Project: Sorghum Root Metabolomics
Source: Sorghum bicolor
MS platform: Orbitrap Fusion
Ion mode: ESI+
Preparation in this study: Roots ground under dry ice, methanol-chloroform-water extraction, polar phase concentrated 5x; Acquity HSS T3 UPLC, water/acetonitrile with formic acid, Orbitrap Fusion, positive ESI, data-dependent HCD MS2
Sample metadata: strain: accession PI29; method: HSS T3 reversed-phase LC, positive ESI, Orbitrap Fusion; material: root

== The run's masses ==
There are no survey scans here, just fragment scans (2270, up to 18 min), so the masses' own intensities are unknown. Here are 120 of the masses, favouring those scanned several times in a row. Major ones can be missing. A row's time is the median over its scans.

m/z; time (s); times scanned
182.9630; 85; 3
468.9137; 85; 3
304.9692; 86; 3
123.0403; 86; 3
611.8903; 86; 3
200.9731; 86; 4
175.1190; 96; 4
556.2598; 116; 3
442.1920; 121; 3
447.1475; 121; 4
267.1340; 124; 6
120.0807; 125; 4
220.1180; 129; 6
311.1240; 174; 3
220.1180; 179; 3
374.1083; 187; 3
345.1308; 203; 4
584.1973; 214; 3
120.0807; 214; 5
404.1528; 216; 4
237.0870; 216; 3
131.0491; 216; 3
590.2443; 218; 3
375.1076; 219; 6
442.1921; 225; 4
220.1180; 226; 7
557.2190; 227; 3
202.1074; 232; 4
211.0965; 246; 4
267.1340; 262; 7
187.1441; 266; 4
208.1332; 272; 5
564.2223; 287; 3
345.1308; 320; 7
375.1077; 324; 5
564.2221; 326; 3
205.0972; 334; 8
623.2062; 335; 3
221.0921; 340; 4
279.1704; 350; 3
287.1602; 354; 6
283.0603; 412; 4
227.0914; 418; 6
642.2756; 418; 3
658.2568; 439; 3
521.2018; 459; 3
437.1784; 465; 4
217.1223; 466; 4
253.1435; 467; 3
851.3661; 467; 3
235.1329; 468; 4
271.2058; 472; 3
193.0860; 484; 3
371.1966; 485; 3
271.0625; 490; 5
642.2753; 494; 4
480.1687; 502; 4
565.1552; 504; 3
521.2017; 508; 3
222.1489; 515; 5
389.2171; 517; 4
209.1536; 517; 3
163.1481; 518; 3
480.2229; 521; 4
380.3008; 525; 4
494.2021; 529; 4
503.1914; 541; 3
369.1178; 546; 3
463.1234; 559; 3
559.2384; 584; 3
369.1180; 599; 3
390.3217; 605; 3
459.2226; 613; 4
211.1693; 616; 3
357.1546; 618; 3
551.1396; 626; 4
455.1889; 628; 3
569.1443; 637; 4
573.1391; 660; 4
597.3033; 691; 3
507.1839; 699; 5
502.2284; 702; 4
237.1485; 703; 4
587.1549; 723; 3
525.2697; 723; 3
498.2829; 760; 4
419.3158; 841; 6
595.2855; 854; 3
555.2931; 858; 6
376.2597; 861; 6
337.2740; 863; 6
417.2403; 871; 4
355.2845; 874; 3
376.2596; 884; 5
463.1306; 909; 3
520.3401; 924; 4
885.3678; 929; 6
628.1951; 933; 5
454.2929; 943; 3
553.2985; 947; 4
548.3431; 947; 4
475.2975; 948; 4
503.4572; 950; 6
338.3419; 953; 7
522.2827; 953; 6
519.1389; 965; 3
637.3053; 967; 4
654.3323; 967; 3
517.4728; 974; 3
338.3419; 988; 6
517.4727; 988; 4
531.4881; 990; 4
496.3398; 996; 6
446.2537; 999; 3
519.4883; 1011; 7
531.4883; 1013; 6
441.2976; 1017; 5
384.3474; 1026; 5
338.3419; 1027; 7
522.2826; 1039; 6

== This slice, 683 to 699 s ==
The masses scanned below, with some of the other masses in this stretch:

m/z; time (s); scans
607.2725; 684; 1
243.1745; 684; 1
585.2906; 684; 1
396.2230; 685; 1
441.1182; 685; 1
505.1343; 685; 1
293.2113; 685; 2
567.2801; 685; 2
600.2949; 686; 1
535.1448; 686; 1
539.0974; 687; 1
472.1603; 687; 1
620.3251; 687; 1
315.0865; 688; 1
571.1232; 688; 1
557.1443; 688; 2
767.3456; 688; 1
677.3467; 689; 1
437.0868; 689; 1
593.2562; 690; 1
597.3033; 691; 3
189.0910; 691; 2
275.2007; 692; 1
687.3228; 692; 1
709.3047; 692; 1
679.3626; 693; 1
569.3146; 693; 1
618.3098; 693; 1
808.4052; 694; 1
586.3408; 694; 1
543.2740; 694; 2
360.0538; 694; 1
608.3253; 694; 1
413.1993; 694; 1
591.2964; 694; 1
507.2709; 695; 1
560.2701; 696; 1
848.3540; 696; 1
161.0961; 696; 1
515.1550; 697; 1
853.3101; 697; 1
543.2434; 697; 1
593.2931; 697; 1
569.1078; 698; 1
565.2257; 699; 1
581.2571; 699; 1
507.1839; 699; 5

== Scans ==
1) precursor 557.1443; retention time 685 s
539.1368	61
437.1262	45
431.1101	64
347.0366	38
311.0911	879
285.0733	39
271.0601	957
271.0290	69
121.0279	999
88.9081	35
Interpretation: C31H25O10+; most likely C31H24O10 as [M+H]+. No structure assigned. (p = 0.76).
Fragment ions:
- 121.0279 = C7H5O2+
- 271.0601 = C15H11O5+
- 311.0911 = C18H15O5+
- 431.1101 = C25H19O7+

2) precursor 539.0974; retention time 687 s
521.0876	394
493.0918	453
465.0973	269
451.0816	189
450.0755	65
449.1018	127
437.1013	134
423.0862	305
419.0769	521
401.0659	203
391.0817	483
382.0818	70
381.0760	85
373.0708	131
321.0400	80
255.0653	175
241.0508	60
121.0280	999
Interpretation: C30H19O10+; most likely C30H18O10 as [M+H]+. No structure assigned. (p = 0.94).
Fragment ions:
- 121.0280 = C7H5O2+
- 255.0653 = C15H11O4+
- 423.0862 = C26H15O6+
- 437.1013 = C27H17O6+
- 449.1018 = C28H17O6+ (loss of C2H2O4)
- 493.0918 = C29H17O8+ (loss of CH2O2)

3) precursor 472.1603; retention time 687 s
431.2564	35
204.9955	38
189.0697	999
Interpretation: Tentative composition C24H26NO9+. Another ion of the same compound would help confirm this. (p = 0.60).
Fragment ions:
- 189.0697 = C15H9+

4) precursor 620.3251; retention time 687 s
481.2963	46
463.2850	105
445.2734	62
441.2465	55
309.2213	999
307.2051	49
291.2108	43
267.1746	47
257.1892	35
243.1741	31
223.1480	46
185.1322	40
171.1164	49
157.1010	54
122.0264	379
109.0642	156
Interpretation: Tentative composition C33H50NO8S+. (p = 0.81).
Fragment ions:
- 109.0642 = C7H9O+
- 122.0264 = C3H8NO2S+
- 157.1010 = C12H13+
- 171.1164 = C13H15+
- 185.1322 = C14H17+
- 223.1480 = C17H19+
- 267.1746 = C19H23O+
- 291.2108 = C22H27+
- 307.2051 = C22H27O+
- 309.2213 = C22H29O+
- 441.2465 = C23H37O8+
- 445.2734 = C30H37O3+
- 481.2963 = C27H45O5S+

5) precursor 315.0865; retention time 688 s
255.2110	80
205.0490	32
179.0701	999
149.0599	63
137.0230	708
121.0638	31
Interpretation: C17H15O6+; most likely C17H14O6 as [M+H]+. No structure assigned. (p = 0.75).
Fragment ions:
- 137.0230 = C7H5O3+
- 149.0599 = C9H9O2+
- 179.0701 = C10H11O3+

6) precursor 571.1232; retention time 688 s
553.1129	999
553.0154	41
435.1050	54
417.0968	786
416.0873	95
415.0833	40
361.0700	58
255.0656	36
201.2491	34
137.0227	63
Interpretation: Tentative composition C31H23O11+. A better scan would help confirm this. (p = 0.80).
Fragment ions:
- 137.0227 = C7H5O3+
- 361.0700 = C21H13O6+
- 417.0968 = C24H17O7+
- 435.1050 = C24H19O8+
- 553.1129 = C31H21O10+ (loss of H2O)

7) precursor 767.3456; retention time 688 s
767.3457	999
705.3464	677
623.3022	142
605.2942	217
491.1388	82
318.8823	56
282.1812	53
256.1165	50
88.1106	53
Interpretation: Tentative composition C36H56NaO16+.

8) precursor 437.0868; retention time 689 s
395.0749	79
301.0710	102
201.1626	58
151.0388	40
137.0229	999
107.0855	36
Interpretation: Tentative composition C23H17O9+. (p = 0.81).
Fragment ions:
- 137.0229 = C7H5O3+
- 395.0749 = C21H15O8+ (loss of C2H2O)

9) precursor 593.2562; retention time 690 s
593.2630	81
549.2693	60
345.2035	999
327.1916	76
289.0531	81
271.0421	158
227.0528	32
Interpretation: C28H42NaO12+; most likely C28H42O12 as [M+Na]+. No structure assigned. (p = 0.98).
Fragment ions:
- 271.0421 = C9H12NaO8+
- 289.0531 = C9H14NaO9+
- 327.1916 = C19H28NaO3+
- 345.2035 = C19H30NaO4+

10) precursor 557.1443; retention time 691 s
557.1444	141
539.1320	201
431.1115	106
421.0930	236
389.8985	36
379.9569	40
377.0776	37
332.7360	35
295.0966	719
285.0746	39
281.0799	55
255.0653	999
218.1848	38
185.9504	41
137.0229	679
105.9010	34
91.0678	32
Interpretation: C31H25O10+; most likely C31H24O10 as [M+H]+. No structure assigned. (p = 0.75).
Fragment ions:
- 137.0229 = C7H5O3+
- 255.0653 = C15H11O4+
- 281.0799 = C17H13O4+
- 295.0966 = C18H15O4+
- 431.1115 = C25H19O7+
- 539.1320 = C31H23O9+ (loss of H2O)
- 557.1444 = C31H25O10+ precursor

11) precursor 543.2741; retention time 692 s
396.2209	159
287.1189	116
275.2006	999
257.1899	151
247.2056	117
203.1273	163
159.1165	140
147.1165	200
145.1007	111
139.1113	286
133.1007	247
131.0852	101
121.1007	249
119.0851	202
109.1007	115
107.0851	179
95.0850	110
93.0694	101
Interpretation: By mass alone: 159.1165 C12H15+, 147.1165 C11H15+, 145.1007 C11H13+, 139.1113 C9H15O+, 133.1007 C10H13+, 131.0852 C10H11+, 121.1007 C9H13+, 119.0851 C9H11+, 109.1007 C8H13+, 107.0851 C8H11+, 95.0850 C7H11+, 93.0694 C7H9+. No formula scored well. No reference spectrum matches.

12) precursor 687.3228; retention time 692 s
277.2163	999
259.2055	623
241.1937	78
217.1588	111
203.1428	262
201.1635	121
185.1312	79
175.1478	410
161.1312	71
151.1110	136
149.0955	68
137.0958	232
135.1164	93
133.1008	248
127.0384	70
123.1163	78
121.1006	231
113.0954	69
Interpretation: By mass alone: 151.1110 C10H15O+, 149.0955 C10H13O+, 137.0958 C9H13O+, 135.1164 C10H15+, 133.1008 C10H13+, 127.0384 C6H7O3+, 123.1163 C9H15+, 121.1006 C9H13+, 113.0954 C7H13O+. No formula scored well. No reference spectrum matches.

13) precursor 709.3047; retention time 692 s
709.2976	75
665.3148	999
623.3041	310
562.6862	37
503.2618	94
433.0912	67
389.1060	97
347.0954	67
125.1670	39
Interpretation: Ranked ion formulas (unconfirmed): C35H49O15+ 0.15. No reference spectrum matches.

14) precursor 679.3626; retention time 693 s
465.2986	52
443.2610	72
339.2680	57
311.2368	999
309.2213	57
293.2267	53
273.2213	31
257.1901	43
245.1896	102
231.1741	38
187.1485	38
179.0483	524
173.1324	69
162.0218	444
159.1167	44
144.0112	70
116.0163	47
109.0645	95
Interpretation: By mass alone: 173.1324 C13H17+, 109.0645 C7H9O+. No formula scored well. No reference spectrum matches.

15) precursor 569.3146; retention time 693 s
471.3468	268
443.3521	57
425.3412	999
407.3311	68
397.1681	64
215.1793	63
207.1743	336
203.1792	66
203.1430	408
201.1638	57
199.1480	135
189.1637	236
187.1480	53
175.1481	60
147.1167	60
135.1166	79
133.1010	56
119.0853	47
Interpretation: C30H49O8S+; most likely C30H48O8S as [M+H]+. No structure assigned. (p = 0.88).
Fragment ions:
- 119.0853 = C9H11+
- 133.1010 = C10H13+
- 135.1166 = C10H15+
- 147.1167 = C11H15+
- 175.1481 = C13H19+
- 187.1480 = C14H19+
- 189.1637 = C14H21+
- 199.1480 = C15H19+
- 201.1638 = C15H21+
- 203.1430 = C14H19O+
- 203.1792 = C15H23+
- 207.1743 = C14H23O+
- 215.1793 = C16H23+
- 425.3412 = C29H45O2+
- 471.3468 = C30H47O4+ (loss of H2O4S)

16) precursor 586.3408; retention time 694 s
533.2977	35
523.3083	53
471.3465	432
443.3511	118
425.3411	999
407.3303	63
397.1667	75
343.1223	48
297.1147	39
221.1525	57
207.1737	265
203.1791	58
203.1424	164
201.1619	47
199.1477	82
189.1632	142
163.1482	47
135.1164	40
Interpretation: Comes out with scan 15, and the two masses fit one molecule, C30H48O8S, as [M+H]+ there and [M+NH4]+ here. The ion is then C30H52NO8S+.
Fragment ions:
- 135.1164 = C10H15+
- 163.1482 = C12H19+
- 189.1632 = C14H21+
- 199.1477 = C15H19+
- 203.1424 = C14H19O+
- 203.1791 = C15H23+
- 207.1737 = C14H23O+
- 221.1525 = C14H21O2+
- 397.1667 = C20H29O6S+
- 407.3303 = C29H43O+
- 425.3411 = C29H45O2+
- 443.3511 = C29H47O3+
- 523.3083 = C29H47O6S+ (loss of CH5NO2)

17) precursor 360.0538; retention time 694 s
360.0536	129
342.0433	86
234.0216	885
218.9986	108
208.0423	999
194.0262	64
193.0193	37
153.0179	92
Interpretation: C17H14NO6S+; most likely C17H13NO6S as [M+H]+. No structure assigned. (p = 0.97).
Fragment ions:
- 153.0179 = C7H5O4+
- 194.0262 = C9H8NO2S+
- 208.0423 = C10H10NO2S+
- 234.0216 = C11H8NO3S+
- 360.0536 = C17H14NO6S+ precursor

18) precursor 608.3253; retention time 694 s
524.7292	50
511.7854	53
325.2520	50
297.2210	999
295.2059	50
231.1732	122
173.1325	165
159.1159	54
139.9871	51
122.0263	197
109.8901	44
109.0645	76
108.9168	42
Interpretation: Tentative composition C30H51NNaO8S+. Another ion of the same compound would help confirm this. (p = 0.89).
Fragment ions:
- 109.0645 = C7H9O+
- 122.0263 = C3H8NO2S+
- 159.1159 = C12H15+
- 173.1325 = C13H17+
- 231.1732 = C16H23O+
- 295.2059 = C16H32NaOS+

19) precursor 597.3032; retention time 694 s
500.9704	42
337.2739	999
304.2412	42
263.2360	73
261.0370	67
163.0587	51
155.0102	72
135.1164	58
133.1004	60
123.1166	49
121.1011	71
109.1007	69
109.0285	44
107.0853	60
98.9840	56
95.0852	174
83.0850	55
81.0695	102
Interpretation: Composition C27H50O12P+; not identified further.

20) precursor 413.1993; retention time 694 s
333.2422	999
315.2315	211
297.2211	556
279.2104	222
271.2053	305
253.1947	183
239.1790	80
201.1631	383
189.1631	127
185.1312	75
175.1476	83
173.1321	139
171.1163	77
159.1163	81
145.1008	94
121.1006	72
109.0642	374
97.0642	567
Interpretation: C21H33O6S+; most likely C21H32O6S as [M+H]+. No structure assigned. (p = 0.99).
Fragment ions:
- 97.0642 = C6H9O+
- 109.0642 = C7H9O+
- 121.1006 = C9H13+
- 145.1008 = C11H13+
- 159.1163 = C12H15+
- 171.1163 = C13H15+
- 173.1321 = C13H17+
- 175.1476 = C13H19+
- 185.1312 = C14H17+
- 189.1631 = C14H21+
- 201.1631 = C15H21+
- 239.1790 = C18H23+
- 253.1947 = C19H25+
- 271.2053 = C19H27O+
- 315.2315 = C21H31O2+ (loss of H2O4S)
- 333.2422 = C21H33O3+ (loss of SO3)

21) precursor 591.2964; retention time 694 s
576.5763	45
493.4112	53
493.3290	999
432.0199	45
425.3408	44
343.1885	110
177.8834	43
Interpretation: Comes out with scan 15, and the two masses fit one molecule, C30H48O8S, as [M+H]+ there and [M+Na]+ here. The ion is then C30H48NaO8S+.

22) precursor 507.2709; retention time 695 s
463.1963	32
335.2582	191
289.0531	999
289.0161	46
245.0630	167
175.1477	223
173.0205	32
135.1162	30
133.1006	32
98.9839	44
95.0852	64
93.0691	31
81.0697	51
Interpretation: By mass alone: 95.0852 C7H11+, 81.0697 C6H9+. No formula scored well. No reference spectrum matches.

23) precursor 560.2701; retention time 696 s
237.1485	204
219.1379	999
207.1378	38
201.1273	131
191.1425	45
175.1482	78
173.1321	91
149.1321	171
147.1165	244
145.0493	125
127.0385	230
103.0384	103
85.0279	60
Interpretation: C26H42NO12+; most likely C26H38O12 as [M+NH4]+. No structure assigned. (p = 0.87).
Fragment ions:
- 85.0279 = C4H5O2+
- 103.0384 = C4H7O3+
- 127.0385 = C6H7O3+
- 145.0493 = C6H9O4+
- 147.1165 = C11H15+
- 149.1321 = C11H17+
- 173.1321 = C13H17+
- 175.1482 = C13H19+
- 191.1425 = C13H19O+
- 201.1273 = C14H17O+
- 219.1379 = C14H19O2+
- 237.1485 = C14H21O3+

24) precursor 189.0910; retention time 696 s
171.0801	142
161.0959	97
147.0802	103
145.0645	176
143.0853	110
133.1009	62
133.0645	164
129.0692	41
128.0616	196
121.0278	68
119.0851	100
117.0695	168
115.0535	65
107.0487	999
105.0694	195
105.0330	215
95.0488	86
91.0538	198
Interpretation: Composition C12H13O2+; not identified further. (p = 1.00).
Fragment ions:
- 91.0538 = C7H7+ (loss of C5H6O2)
- 95.0488 = C6H7O+ (loss of C6H6O)
- 105.0330 = C7H5O+ (loss of C5H8O)
- 105.0694 = C8H9+ (loss of C4H4O2)
- 107.0487 = C7H7O+ (loss of C5H6O)
- 115.0535 = C9H7+ (loss of C3H6O2)
- 117.0695 = C9H9+ (loss of C3H4O2)
- 119.0851 = C9H11+ (loss of C3H2O2)
- 121.0278 = C7H5O2+ (loss of C5H8)
- 128.0616 = C10H8+•
- 129.0692 = C10H9+ (loss of C2H4O2)
- 133.0645 = C9H9O+ (loss of C3H4O)
- 133.1009 = C10H13+ (loss of C2O2)
- 143.0853 = C11H11+ (loss of CH2O2)
- 145.0645 = C10H9O+ (loss of C2H4O)
- 147.0802 = C10H11O+ (loss of C2H2O)
- 161.0959 = C11H13O+ (loss of CO)
- 171.0801 = C12H11O+ (loss of H2O)

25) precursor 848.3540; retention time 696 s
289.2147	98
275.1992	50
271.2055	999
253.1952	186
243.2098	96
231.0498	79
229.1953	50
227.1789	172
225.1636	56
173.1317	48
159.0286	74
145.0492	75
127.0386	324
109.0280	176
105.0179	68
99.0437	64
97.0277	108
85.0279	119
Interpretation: C38H58NO20+; most likely C38H54O20 as [M+NH4]+. No structure assigned. (p = 0.77).
Fragment ions:
- 85.0279 = C4H5O2+
- 97.0277 = C5H5O2+
- 99.0437 = C5H7O2+
- 105.0179 = C3H5O4+
- 109.0280 = C6H5O2+
- 127.0386 = C6H7O3+
- 145.0492 = C6H9O4+
- 159.0286 = C6H7O5+
- 173.1317 = C13H17+
- 225.1636 = C17H21+
- 227.1789 = C17H23+
- 229.1953 = C17H25+
- 231.0498 = C9H11O7+
- 243.2098 = C18H27+
- 253.1952 = C19H25+
- 271.2055 = C19H27O+
- 275.1992 = C18H27O2+
- 289.2147 = C19H29O2+

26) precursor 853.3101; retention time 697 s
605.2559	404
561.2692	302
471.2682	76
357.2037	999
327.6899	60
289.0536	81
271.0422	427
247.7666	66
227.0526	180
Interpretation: Comes out with scan 25, and the two masses fit one molecule, C38H54O20, as [M+NH4]+ there and [M+Na]+ here. That would make the ion C38H54NaO20+.
Fragment ions:
- 227.0526 = C8H12NaO6+
- 271.0422 = C9H12NaO8+
- 357.2037 = C20H30NaO4+
- 561.2692 = C30H41O10+

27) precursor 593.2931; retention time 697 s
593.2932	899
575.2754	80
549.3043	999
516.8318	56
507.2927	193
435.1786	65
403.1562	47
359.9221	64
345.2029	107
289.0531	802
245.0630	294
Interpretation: Composition C29H46NaO11+; not identified further. (p = 0.99).
Fragment ions:
- 245.0630 = C8H14NaO7+
- 289.0531 = C9H14NaO9+
- 345.2029 = C19H30NaO4+
- 403.1562 = C16H28NaO10+
- 507.2927 = C26H44NaO8+ (loss of C3H2O3)
- 593.2932 = C29H46NaO11+ precursor

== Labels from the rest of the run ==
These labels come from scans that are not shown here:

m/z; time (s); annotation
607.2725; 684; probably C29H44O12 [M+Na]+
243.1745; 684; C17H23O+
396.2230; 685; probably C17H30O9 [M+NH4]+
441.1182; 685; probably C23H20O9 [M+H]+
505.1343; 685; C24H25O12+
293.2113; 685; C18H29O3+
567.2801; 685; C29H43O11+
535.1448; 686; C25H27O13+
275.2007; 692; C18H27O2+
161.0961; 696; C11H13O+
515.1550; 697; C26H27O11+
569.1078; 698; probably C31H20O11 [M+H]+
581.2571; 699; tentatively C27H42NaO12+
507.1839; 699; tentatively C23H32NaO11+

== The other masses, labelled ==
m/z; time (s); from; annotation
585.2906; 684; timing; probably [M+H]+ of the molecule that gives 607.2725 (C29H44O12)
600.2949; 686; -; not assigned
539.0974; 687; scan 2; probably C30H18O10 [M+H]+
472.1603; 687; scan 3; tentatively C24H26NO9+
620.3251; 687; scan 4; tentatively C33H50NO8S+
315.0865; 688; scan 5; probably C17H14O6 [M+H]+
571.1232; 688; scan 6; tentatively C31H23O11+
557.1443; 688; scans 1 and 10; probably C31H24O10 [M+H]+
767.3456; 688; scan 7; tentatively C36H56NaO16+
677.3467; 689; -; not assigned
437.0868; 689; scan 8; tentatively C23H17O9+
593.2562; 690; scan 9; probably C28H42O12 [M+Na]+
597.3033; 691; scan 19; probably C27H50O12P+
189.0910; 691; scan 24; C12H13O2+
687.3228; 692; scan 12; not assigned
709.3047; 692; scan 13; not assigned
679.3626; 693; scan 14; not assigned
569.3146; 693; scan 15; probably C30H48O8S [M+H]+
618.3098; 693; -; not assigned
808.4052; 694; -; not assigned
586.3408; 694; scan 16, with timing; probably [M+NH4]+ of the molecule that gives 569.3146 (C30H48O8S)
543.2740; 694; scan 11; not assigned
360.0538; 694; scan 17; probably C17H13NO6S [M+H]+
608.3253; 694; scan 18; tentatively C30H51NNaO8S+
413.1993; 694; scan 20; probably C21H32O6S [M+H]+
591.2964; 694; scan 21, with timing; probably [M+Na]+ of the molecule that gives 569.3146 (C30H48O8S)
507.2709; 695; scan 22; not assigned
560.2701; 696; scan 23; probably C26H38O12 [M+NH4]+
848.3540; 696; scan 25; probably C38H54O20 [M+NH4]+
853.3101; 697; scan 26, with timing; probably [M+Na]+ of the molecule that gives 848.3540 (C38H54O20)
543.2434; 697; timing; probably [M+H]+ of the molecule that gives 560.2701 (C26H38O12)
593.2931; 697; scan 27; C29H46NaO11+
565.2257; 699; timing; probably [M+Na]+ of the molecule that gives 560.2701 (C26H38O12)

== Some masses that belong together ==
- At 684 s, 2 masses probably come from one molecule, C29H44O12: 607.2725 [M+Na]+ and 585.2906 [M+H]+.
- At 693 s, 3 masses probably come from one molecule, C30H48O8S: 569.3146 [M+H]+, 591.2964 [M+Na]+ and 586.3408 [M+NH4]+.
- At 696 s, 3 masses probably come from one molecule, C26H38O12: 560.2701 [M+NH4]+, 543.2434 [M+H]+ and 565.2257 [M+Na]+.
- At 696 s, 2 masses probably come from one molecule, C38H54O20: 848.3540 [M+NH4]+ and 853.3101 [M+Na]+.